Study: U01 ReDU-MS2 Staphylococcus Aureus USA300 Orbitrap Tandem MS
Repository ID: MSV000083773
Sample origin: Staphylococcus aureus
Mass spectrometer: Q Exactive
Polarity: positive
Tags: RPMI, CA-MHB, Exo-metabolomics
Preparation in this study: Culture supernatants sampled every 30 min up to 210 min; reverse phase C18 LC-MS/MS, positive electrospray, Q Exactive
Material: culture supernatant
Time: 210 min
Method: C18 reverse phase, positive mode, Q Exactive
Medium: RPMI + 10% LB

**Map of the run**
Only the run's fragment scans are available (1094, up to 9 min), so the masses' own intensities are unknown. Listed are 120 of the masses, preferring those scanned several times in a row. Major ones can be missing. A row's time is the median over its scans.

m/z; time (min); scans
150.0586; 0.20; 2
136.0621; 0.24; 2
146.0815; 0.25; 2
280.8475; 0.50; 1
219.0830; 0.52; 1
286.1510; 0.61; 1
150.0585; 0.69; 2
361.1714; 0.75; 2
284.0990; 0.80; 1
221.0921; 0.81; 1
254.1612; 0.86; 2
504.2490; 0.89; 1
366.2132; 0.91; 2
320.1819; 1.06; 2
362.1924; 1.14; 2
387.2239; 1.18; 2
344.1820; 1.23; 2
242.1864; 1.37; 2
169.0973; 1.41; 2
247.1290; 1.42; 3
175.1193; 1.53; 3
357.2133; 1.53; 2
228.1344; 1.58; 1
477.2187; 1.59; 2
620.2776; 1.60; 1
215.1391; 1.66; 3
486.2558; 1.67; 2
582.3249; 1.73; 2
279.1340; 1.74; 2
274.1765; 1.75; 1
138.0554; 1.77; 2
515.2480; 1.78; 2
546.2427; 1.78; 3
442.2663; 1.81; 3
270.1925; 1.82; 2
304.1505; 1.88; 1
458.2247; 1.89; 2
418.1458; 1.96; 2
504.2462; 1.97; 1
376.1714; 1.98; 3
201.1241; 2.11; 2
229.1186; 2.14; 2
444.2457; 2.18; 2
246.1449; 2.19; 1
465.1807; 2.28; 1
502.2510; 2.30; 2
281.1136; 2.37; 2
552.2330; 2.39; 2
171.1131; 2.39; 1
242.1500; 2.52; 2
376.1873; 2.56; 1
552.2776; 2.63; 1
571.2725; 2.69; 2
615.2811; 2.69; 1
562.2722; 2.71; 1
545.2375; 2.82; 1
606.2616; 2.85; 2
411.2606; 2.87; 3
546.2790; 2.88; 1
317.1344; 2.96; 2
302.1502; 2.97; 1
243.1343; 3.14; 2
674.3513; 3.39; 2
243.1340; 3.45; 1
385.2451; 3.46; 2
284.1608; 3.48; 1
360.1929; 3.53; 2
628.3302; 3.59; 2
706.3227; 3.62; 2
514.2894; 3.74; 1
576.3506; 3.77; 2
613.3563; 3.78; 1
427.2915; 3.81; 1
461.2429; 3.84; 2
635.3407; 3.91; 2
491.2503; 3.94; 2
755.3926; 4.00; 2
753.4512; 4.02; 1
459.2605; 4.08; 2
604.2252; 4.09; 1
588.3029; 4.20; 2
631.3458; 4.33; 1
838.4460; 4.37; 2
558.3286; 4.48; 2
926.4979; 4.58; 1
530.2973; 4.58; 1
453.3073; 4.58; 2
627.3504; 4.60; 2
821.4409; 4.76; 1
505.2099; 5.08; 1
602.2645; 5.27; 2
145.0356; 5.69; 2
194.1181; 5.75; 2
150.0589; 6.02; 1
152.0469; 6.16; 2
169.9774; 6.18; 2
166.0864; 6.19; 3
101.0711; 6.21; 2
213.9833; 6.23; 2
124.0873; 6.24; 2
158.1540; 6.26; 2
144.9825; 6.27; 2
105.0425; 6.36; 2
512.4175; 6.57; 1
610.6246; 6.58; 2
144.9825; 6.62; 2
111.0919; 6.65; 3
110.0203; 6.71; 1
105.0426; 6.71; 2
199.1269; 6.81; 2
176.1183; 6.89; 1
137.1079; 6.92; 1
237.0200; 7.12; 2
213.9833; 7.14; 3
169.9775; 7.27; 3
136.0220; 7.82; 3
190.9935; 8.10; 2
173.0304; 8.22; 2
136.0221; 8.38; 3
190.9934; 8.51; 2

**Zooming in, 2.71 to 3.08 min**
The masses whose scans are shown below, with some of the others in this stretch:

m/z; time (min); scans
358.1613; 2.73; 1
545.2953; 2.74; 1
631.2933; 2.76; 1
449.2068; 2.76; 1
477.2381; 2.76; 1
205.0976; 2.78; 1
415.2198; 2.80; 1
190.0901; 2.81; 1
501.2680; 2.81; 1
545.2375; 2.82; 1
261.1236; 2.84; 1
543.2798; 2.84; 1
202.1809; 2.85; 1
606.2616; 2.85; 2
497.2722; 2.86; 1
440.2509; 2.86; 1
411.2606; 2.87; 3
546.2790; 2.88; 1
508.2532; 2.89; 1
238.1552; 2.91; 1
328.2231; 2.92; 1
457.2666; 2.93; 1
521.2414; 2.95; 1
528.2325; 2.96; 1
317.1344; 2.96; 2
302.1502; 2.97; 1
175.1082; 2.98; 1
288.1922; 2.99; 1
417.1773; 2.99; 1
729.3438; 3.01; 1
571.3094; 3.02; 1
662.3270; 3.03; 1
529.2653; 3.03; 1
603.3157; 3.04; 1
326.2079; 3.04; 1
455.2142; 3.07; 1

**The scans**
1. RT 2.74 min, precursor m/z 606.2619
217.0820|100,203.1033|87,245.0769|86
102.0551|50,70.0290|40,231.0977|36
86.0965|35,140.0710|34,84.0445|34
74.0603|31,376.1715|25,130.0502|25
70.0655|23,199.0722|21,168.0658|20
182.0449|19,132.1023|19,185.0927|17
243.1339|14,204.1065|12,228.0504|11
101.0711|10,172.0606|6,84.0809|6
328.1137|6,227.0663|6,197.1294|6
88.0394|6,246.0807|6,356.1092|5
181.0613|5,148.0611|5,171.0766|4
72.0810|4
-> C24H40N5O13+; most likely C24H39N5O13 as [M+H]+. No structure assigned. (p = 0.94).
Assigned peaks: 376.1715 C15H26N3O8+ | 356.1092 C14H18N3O8+ | 328.1137 C13H18N3O7+ | 245.0769 C9H13N2O6+ | 243.1339 C11H19N2O4+ | 231.0977 C9H15N2O5+ | 228.0504 C9H10NO6+ | 227.0663 C9H11N2O5+ | 217.0820 C8H13N2O5+ | 203.1033 C8H15N2O4+ | 199.0722 C8H11N2O4+ | 197.1294 C10H17N2O2+ | 185.0927 C8H13N2O3+ | 182.0449 C8H8NO4+ | 181.0613 C8H9N2O3+ | 172.0606 C7H10NO4+ | 171.0766 C7H11N2O3+ | 168.0658 C8H10NO3+ | 140.0710 C7H10NO2+ | 132.1023 C6H14NO2+ | 130.0502 C5H8NO3+ | 102.0551 C4H8NO2+ | 101.0711 C4H9N2O+ | 88.0394 C3H6NO2+ | 86.0965 C5H12N+ | 84.0809 C5H10N+ | 84.0445 C4H6NO+ | 74.0603 C3H8NO+ | 72.0810 C4H10N+ | 70.0655 C4H8N+ | 70.0290 C3H4NO+

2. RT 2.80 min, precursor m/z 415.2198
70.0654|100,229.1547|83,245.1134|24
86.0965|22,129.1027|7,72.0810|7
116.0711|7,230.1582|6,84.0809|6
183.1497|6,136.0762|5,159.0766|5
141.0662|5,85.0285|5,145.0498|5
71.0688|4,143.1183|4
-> C18H31N4O7+; most likely C18H30N4O7 as [M+H]+. No structure assigned. (p = 0.99).
Assigned peaks: 245.1134 C10H17N2O5+ | 229.1547 C11H21N2O3+ | 183.1497 C10H19N2O+ | 159.0766 C6H11N2O3+ | 145.0498 C6H9O4+ | 143.1183 C7H15N2O+ | 141.0662 C6H9N2O2+ | 136.0762 C8H10NO+ | 129.1027 C6H13N2O+ | 116.0711 C5H10NO2+ | 86.0965 C5H12N+ | 85.0285 C4H5O2+ | 84.0809 C5H10N+ | 72.0810 C4H10N+ | 70.0654 C4H8N+

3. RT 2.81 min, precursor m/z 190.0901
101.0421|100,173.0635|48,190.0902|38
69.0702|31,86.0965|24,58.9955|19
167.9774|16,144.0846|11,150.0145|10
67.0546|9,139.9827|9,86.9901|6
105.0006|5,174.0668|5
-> C8H16NO2S+; most likely C8H15NO2S as [M+H]+. No structure assigned. (p = 0.98).
Assigned peaks: 190.0902 precursor | 173.0635 C8H13O2S+ loss of NH3 | 144.0846 C7H14NS+ loss of CH2O2 | 105.0006 C3H5O2S+ loss of C5H11N | 101.0421 C5H9S+ loss of C3H7NO2 | 86.9901 C3H3OS+ | 86.0965 C5H12N+ | 69.0702 C5H9+ | 67.0546 C5H7+ | 58.9955 C2H3S+
Chance of each structure for C8H15NO2S [M+H]+: 2-(2-methylpropyl)-1,3-thiazolidine-4-carboxylic acid, CC(C)CC1NC(C(=O)O)CS1: 10% | 2-butan-2-yl-1,3-thiazolidine-4-carboxylic acid, CCC(C)C1NC(C(=O)O)CS1: 10% | 2-butyl-1,3-thiazolidine-4-carboxylic acid, CCCCC1NC(C(=O)O)CS1: 7% | 2-(tert-butyl)-1,3-thiazolane-4-carboxylic acid, CC(C)(C)C1NC(C(=O)O)CS1: 4% | 2,2-diethyl-1,3-thiazolidine-4-carboxylic acid, CCC1(CC)NC(C(=O)O)CS1: 3% | other: 66%

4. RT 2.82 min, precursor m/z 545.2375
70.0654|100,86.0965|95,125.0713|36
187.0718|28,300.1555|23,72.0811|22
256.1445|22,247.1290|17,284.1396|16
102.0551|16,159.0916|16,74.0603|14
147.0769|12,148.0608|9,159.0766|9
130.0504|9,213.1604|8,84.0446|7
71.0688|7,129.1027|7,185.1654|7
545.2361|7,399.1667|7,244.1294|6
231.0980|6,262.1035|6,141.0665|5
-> C25H33N6O8+; most likely C25H32N6O8 as [M+H]+. No structure assigned. (p = 0.92).
Assigned peaks: 545.2361 precursor | 399.1667 C20H23N4O5+ | 300.1555 C13H22N3O5+ | 284.1396 C16H18N3O2+ | 262.1035 C9H16N3O6+ | 256.1445 C15H18N3O+ | 247.1290 C10H19N2O5+ | 244.1294 C10H18N3O4+ | 231.0980 C9H15N2O5+ | 213.1604 C11H21N2O2+ | 187.0718 C7H11N2O4+ | 185.1654 C10H21N2O+ | 159.0916 C10H11N2+ | 159.0766 C6H11N2O3+ | 148.0608 C5H10NO4+ | 147.0769 C5H11N2O3+ | 141.0665 C6H9N2O2+ | 130.0504 C5H8NO3+ | 129.1027 C6H13N2O+ | 125.0713 C6H9N2O+ | 102.0551 C4H8NO2+ | 86.0965 C5H12N+ | 84.0446 C4H6NO+ | 74.0603 C3H8NO+ | 72.0811 C4H10N+ | 70.0654 C4H8N+
Chance of each structure for C25H32N6O8 [M+H]+: NC(=O)CCC(NC(=O)C(CC(=O)O)NC(=O)C(Cc1c[nH]c2ccccc12)NC(=O)C1CCCN1)C(=O)O (in silico): 22% | other: 78%

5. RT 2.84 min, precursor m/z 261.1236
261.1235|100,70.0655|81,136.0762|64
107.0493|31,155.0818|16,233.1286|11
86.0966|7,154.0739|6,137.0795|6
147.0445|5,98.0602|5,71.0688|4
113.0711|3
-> Neutral formula C14H16N2O3 ([M+H]+); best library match cyclo(tyrosyl-prolyl), SMILES OC1=NC(Cc2ccc(O)cc2)C(=O)N2CCCC12. Stereochemistry is not determined.
Assigned peaks: 261.1235 precursor | 233.1286 C13H17N2O2+ loss of CO | 155.0818 C7H11N2O2+ (*C1N=C(O)C2CCCN2C1=O) | 147.0445 C9H7O2+ | 136.0762 C8H10NO+ tyrosine immonium | 113.0711 C5H9N2O+ | 107.0493 C7H7O+ hydroxybenzyl | 98.0602 C5H8NO+ | 70.0655 C4H8N+ pyrrolinium (proline/pyrrolidine immonium)

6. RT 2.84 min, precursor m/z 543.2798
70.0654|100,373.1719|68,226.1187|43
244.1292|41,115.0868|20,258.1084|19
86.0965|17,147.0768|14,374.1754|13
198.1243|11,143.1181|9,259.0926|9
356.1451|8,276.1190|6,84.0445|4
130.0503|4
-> C23H39N6O9+; most likely C23H38N6O9 as [M+H]+. No structure assigned. (p = 0.99).
Assigned peaks: 373.1719 C15H25N4O7+ | 356.1451 C15H22N3O7+ | 276.1190 C10H18N3O6+ | 259.0926 C10H15N2O6+ | 258.1084 C10H16N3O5+ | 244.1292 C10H18N3O4+ | 226.1187 C10H16N3O3+ | 198.1243 C9H16N3O2+ | 147.0768 C5H11N2O3+ | 143.1181 C7H15N2O+ | 130.0503 C5H8NO3+ | 115.0868 C5H11N2O+ | 86.0965 C5H12N+ | 84.0445 C4H6NO+ | 70.0654 C4H8N+
Chance of each structure for C23H38N6O9 [M+H]+: CCC(C)C(NC(=O)CN)C(=O)N1CCCC1C(=O)NC(CCC(N)=O)C(=O)NC(CCC(=O)O)C(=O)O (in silico): 10% | CC(C)CC(NC(=O)CN)C(=O)N1CCCC1C(=O)NC(CCC(N)=O)C(=O)NC(CCC(=O)O)C(=O)O (in silico): 7% | other: 83%

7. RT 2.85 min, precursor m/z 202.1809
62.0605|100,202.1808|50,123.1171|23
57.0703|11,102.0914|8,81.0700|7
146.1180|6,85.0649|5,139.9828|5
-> Likely 4-Hydroxy-1-(2-hydroxyethyl)-2,2,6,6-tetramethylpiperidine, CC1(C)CC(O)CC(C)(C)N1CCO (C11H23NO2, [M+H]+). (p = 0.85).
Assigned peaks: 202.1808 precursor | 146.1180 C7H16NO2+ loss of C4H8 | 123.1171 C9H15+ | 102.0914 C5H12NO+ | 85.0649 C5H9O+ | 81.0700 C6H9+ | 62.0605 C2H8NO+ | 57.0703 C4H9+
Chance of each structure for C11H23NO2 [M+H]+: 4-Hydroxy-1-(2-hydroxyethyl)-2,2,6,6-tetramethylpiperidine, CC1(C)CC(O)CC(C)(C)N1CCO: 85% | other: 15%

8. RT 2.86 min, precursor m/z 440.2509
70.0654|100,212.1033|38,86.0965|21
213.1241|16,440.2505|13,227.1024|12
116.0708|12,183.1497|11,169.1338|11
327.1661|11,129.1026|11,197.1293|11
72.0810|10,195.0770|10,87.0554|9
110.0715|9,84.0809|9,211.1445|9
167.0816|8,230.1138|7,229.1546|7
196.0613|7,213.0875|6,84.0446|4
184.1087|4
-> C20H34N5O6+; most likely C20H33N5O6 as [M+H]+. No structure assigned. (p = 0.97).
Assigned peaks: 440.2505 precursor | 327.1661 C14H23N4O5+ | 230.1138 C9H16N3O4+ | 229.1546 C11H21N2O3+ | 227.1024 C10H15N2O4+ | 213.1241 C10H17N2O3+ | 213.0875 C9H13N2O4+ | 212.1033 C9H14N3O3+ | 211.1445 C11H19N2O2+ | 197.1293 C10H17N2O2+ | 195.0770 C9H11N2O3+ | 184.1087 C8H14N3O2+ | 183.1497 C10H19N2O+ | 169.1338 C9H17N2O+ | 167.0816 C8H11N2O2+ | 129.1026 C6H13N2O+ | 116.0708 C5H10NO2+ | 110.0715 C5H8N3+ | 87.0554 C3H7N2O+ | 86.0965 C5H12N+ | 84.0809 C5H10N+ | 84.0446 C4H6NO+ | 72.0810 C4H10N+ | 70.0654 C4H8N+
Chance of each structure for C20H33N5O6 [M+H]+: CCC(C)C(N)C(=O)N1CCCC1C(=O)NC(CC(N)=O)C(=O)N1CCCC1C(=O)O (in silico): 13% | other: 87%

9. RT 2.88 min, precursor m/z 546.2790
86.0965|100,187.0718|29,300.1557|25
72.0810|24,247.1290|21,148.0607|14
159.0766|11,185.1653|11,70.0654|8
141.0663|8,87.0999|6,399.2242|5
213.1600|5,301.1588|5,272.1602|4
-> C23H40N5O10+; most likely C23H39N5O10 as [M+H]+. No structure assigned. (p = 0.98).
Assigned peaks: 300.1557 C13H22N3O5+ | 272.1602 C12H22N3O4+ | 247.1290 C10H19N2O5+ | 213.1600 C11H21N2O2+ | 187.0718 C7H11N2O4+ | 185.1653 C10H21N2O+ | 159.0766 C6H11N2O3+ | 148.0607 C5H10NO4+ | 141.0663 C6H9N2O2+ | 86.0965 C5H12N+ | 72.0810 C4H10N+ | 70.0654 C4H8N+
Chance of each structure for C23H39N5O10 [M+H]+: CCC(C)C(NC(=O)C(CCC(=O)O)NC(=O)CN)C(=O)NC(C(=O)NC(CCC(=O)O)C(=O)O)C(C)C (in silico): 13% | other: 87%

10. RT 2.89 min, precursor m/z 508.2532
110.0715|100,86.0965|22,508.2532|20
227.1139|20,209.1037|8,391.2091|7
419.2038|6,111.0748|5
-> C22H34N7O7+; most likely C22H33N7O7 as [M+H]+. No structure assigned. (p = 0.96).
Assigned peaks: 508.2532 precursor | 419.2038 C19H27N6O5+ loss of C3H7NO2 | 391.2091 C18H27N6O4+ | 209.1037 C9H13N4O2+ | 110.0715 C5H8N3+ | 86.0965 C5H12N+
Chance of each structure for C22H33N7O7 [M+H]+: CCC(C)C(NC(=O)CNC(=O)C1CCC(=O)N1)C(=O)NC(Cc1cnc[nH]1)C(=O)NC(C)C(=O)O (in silico): 21% | other: 79%

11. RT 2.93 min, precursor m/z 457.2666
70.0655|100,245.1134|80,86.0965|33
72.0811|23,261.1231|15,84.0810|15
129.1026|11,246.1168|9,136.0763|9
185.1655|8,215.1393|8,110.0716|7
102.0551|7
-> C21H37N4O7+; most likely C21H36N4O7 as [M+H]+. No structure assigned. (p = 0.96).
Assigned peaks: 245.1134 C10H17N2O5+ | 215.1393 C10H19N2O3+ | 185.1655 C10H21N2O+ | 136.0763 C8H10NO+ | 129.1026 C6H13N2O+ | 110.0716 C5H8N3+ | 102.0551 C4H8NO2+ | 86.0965 C5H12N+ | 84.0810 C5H10N+ | 72.0811 C4H10N+ | 70.0655 C4H8N+

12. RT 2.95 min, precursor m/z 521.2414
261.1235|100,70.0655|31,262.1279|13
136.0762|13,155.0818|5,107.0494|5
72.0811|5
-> Composition C28H33N4O6+; not identified further. (p = 1.00).
Assigned peaks: 261.1235 C14H17N2O3+ | 155.0818 C7H11N2O2+ | 136.0762 C8H10NO+ | 107.0494 C7H7O+ | 72.0811 C4H10N+ | 70.0655 C4H8N+

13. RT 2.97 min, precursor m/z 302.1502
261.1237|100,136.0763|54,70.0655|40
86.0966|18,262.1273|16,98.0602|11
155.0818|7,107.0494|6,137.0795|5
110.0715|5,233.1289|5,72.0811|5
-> Ion formula probably C16H20N3O3+. (p = 0.51).
Assigned peaks: 261.1237 C14H17N2O3+ loss of C2H3N | 233.1289 C13H17N2O2+ loss of C3H3NO | 155.0818 C7H11N2O2+ | 136.0763 C8H10NO+ | 110.0715 C5H8N3+ | 107.0494 C7H7O+ | 98.0602 C5H8NO+ | 86.0966 C5H12N+ | 72.0811 C4H10N+ | 70.0655 C4H8N+

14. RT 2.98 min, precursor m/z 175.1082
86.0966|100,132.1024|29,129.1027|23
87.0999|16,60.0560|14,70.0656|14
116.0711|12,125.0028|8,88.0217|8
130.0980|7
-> C7H15N2O3+; most likely C7H14N2O3 as [M+H]+. No structure assigned. This scan alone may not settle the call. (p = 0.85).
Assigned peaks: 132.1024 C6H14NO2+ loss of HNCO | 129.1027 C6H13N2O+ loss of CH2O2 | 116.0711 C5H10NO2+ loss of C2H5NO | 86.0966 C5H12N+ loss of C2H3NO3 | 70.0656 C4H8N+
Chance of each structure for C7H14N2O3 [M+H]+: CC(C)CC(NC(N)=O)C(=O)O: 17% | other: 83%

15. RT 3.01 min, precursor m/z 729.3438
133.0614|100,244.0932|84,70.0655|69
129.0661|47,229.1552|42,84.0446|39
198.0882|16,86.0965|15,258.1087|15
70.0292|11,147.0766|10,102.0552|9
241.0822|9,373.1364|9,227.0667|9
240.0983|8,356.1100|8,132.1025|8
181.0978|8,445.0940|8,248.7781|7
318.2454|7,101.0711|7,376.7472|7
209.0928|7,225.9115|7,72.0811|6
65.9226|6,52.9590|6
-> Low-mass fragments fit 147.0766 C5H11N2O3+, 132.1025 C6H14NO2+, 129.0661 C5H9N2O2+, 102.0552 C4H8NO2+, 101.0711 C4H9N2O+, 86.0965 C5H12N+, 84.0446 C4H6NO+, 72.0811 C4H10N+, 70.0655 C4H8N+, 70.0292 C3H4NO+. Commonly read as 86.0965 (leucine or isoleucine immonium), 84.0446 (glutamate or glutamine fragment), 70.0655 (proline immonium), though other structures fit.

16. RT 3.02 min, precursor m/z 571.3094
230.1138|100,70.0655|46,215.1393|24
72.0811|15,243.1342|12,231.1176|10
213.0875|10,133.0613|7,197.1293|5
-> Low-mass fragments fit 72.0811 C4H10N+, 70.0655 C4H8N+. Commonly read as 70.0655 (proline immonium), though other structures fit.

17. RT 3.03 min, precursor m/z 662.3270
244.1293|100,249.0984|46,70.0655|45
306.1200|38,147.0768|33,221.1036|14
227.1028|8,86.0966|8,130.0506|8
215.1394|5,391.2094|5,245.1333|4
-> C29H44N9O9+; most likely C29H43N9O9 as [M+H]+. No structure assigned. (p = 0.93).
Assigned peaks: 244.1293 C10H18N3O4+ | 227.1028 C10H15N2O4+ | 221.1036 C10H13N4O2+ | 215.1394 C10H19N2O3+ | 147.0768 C5H11N2O3+ | 130.0506 C5H8NO3+ | 86.0966 C5H12N+ | 70.0655 C4H8N+
Chance of each structure for C29H43N9O9 [M+H]+: CCC(C)C(NC(=O)CNC(=O)C(Cc1cnc[nH]1)NC(=O)C1CCC(=O)N1)C(=O)N1CCCC1C(=O)NC(CCC(N)=O)C(=O)O (in silico): 8% | CC(C)CC(NC(=O)CNC(=O)C(Cc1cnc[nH]1)NC(=O)C1CCC(=O)N1)C(=O)N1CCCC1C(=O)NC(CCC(N)=O)C(=O)O (in silico): 3% | other: 89%

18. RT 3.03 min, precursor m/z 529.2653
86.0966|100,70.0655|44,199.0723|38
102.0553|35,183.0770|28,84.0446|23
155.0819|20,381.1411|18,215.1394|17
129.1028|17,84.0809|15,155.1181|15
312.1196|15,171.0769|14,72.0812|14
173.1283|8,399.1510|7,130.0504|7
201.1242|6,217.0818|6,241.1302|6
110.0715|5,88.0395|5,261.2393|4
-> Low-mass fragments fit 171.0769 C7H11N2O3+, 155.1181 C8H15N2O+, 155.0819 C7H11N2O2+, 130.0504 C5H8NO3+, 129.1028 C6H13N2O+, 110.0715 C5H8N3+, 102.0553 C4H8NO2+, 88.0395 C3H6NO2+, 86.0966 C5H12N+, 84.0809 C5H10N+, 84.0446 C4H6NO+, 72.0812 C4H10N+, 70.0655 C4H8N+. Commonly read as 86.0966 (leucine or isoleucine immonium), 84.0809 (lysine or pipecolate immonium), 84.0446 (glutamate or glutamine fragment), though other structures fit.

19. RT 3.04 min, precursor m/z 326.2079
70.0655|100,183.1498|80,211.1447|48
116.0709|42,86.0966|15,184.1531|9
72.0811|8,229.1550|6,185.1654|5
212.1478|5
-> [M+H]+ of C16H27N3O4; a weak lead is Pro-Ile-Pro, CCC(C)C(NC(=O)C1CCCN1)C(=O)N1CCCC1C(=O)O or something close to it. (p = 0.50).
Assigned peaks: 229.1550 C11H21N2O3+ loss of C5H7NO | 211.1447 C11H19N2O2+ | 185.1654 C10H21N2O+ | 183.1498 C10H19N2O+ | 116.0709 C5H10NO2+ | 86.0966 C5H12N+ | 72.0811 C4H10N+ | 70.0655 C4H8N+
Chance of each structure for C16H27N3O4 [M+H]+: Pro-Ile-Pro, CCC(C)C(NC(=O)C1CCCN1)C(=O)N1CCCC1C(=O)O: 22% | Pro-Leu-Pro, CC(C)CC(NC(=O)C1CCCN1)C(=O)N1CCCC1C(=O)O: 7% | Ile-Pro-Pro, CCC(C)C(N)C(=O)N1CCCC1C(=O)N1CCCC1C(=O)O: 4% | other: 67%

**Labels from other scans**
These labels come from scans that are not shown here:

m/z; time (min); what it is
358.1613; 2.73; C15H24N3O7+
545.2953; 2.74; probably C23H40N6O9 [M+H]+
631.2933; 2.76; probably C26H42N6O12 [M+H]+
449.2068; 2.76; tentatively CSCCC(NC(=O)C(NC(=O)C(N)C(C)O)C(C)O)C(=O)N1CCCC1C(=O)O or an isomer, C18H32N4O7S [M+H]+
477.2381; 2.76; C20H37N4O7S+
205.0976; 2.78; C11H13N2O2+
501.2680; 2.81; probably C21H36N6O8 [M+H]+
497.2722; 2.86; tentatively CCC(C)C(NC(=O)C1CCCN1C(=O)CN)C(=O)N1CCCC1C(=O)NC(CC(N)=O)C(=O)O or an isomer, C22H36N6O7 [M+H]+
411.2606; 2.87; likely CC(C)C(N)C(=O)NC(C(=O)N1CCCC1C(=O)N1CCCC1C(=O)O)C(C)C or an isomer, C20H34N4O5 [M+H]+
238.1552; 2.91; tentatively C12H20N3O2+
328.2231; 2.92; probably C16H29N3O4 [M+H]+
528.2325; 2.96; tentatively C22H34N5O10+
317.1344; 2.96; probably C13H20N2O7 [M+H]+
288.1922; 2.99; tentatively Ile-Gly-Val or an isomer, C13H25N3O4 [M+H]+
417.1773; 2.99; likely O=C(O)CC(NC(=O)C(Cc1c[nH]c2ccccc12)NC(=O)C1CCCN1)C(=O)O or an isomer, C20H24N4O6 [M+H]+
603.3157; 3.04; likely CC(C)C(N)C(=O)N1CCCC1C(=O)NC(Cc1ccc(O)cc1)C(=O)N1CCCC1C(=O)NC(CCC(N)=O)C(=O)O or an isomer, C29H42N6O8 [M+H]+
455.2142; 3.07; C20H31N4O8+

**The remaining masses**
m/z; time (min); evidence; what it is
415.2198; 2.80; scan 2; probably C18H30N4O7 [M+H]+
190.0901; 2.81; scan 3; probably C8H15NO2S [M+H]+
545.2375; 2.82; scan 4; probably C25H32N6O8 [M+H]+
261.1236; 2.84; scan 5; putatively cyclo(tyrosyl-prolyl), C14H16N2O3 [M+H]+
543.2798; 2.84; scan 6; probably C23H38N6O9 [M+H]+
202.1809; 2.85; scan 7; likely 4-Hydroxy-1-(2-hydroxyethyl)-2,2,6,6-tetramethylpiperidine, C11H23NO2 [M+H]+, usually a lab contaminant
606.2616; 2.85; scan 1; probably C24H39N5O13 [M+H]+
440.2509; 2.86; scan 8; probably C20H33N5O6 [M+H]+
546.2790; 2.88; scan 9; probably C23H39N5O10 [M+H]+
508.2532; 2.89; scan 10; probably C22H33N7O7 [M+H]+
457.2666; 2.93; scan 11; probably C21H36N4O7 [M+H]+
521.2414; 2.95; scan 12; C28H33N4O6+
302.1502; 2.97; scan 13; tentatively C16H20N3O3+
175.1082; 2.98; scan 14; probably C7H14N2O3 [M+H]+
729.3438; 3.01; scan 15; not assigned
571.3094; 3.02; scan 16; not assigned
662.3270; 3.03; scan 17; probably C29H43N9O9 [M+H]+
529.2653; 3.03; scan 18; not assigned
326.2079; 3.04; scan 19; tentatively Pro-Ile-Pro or an isomer, C16H27N3O4 [M+H]+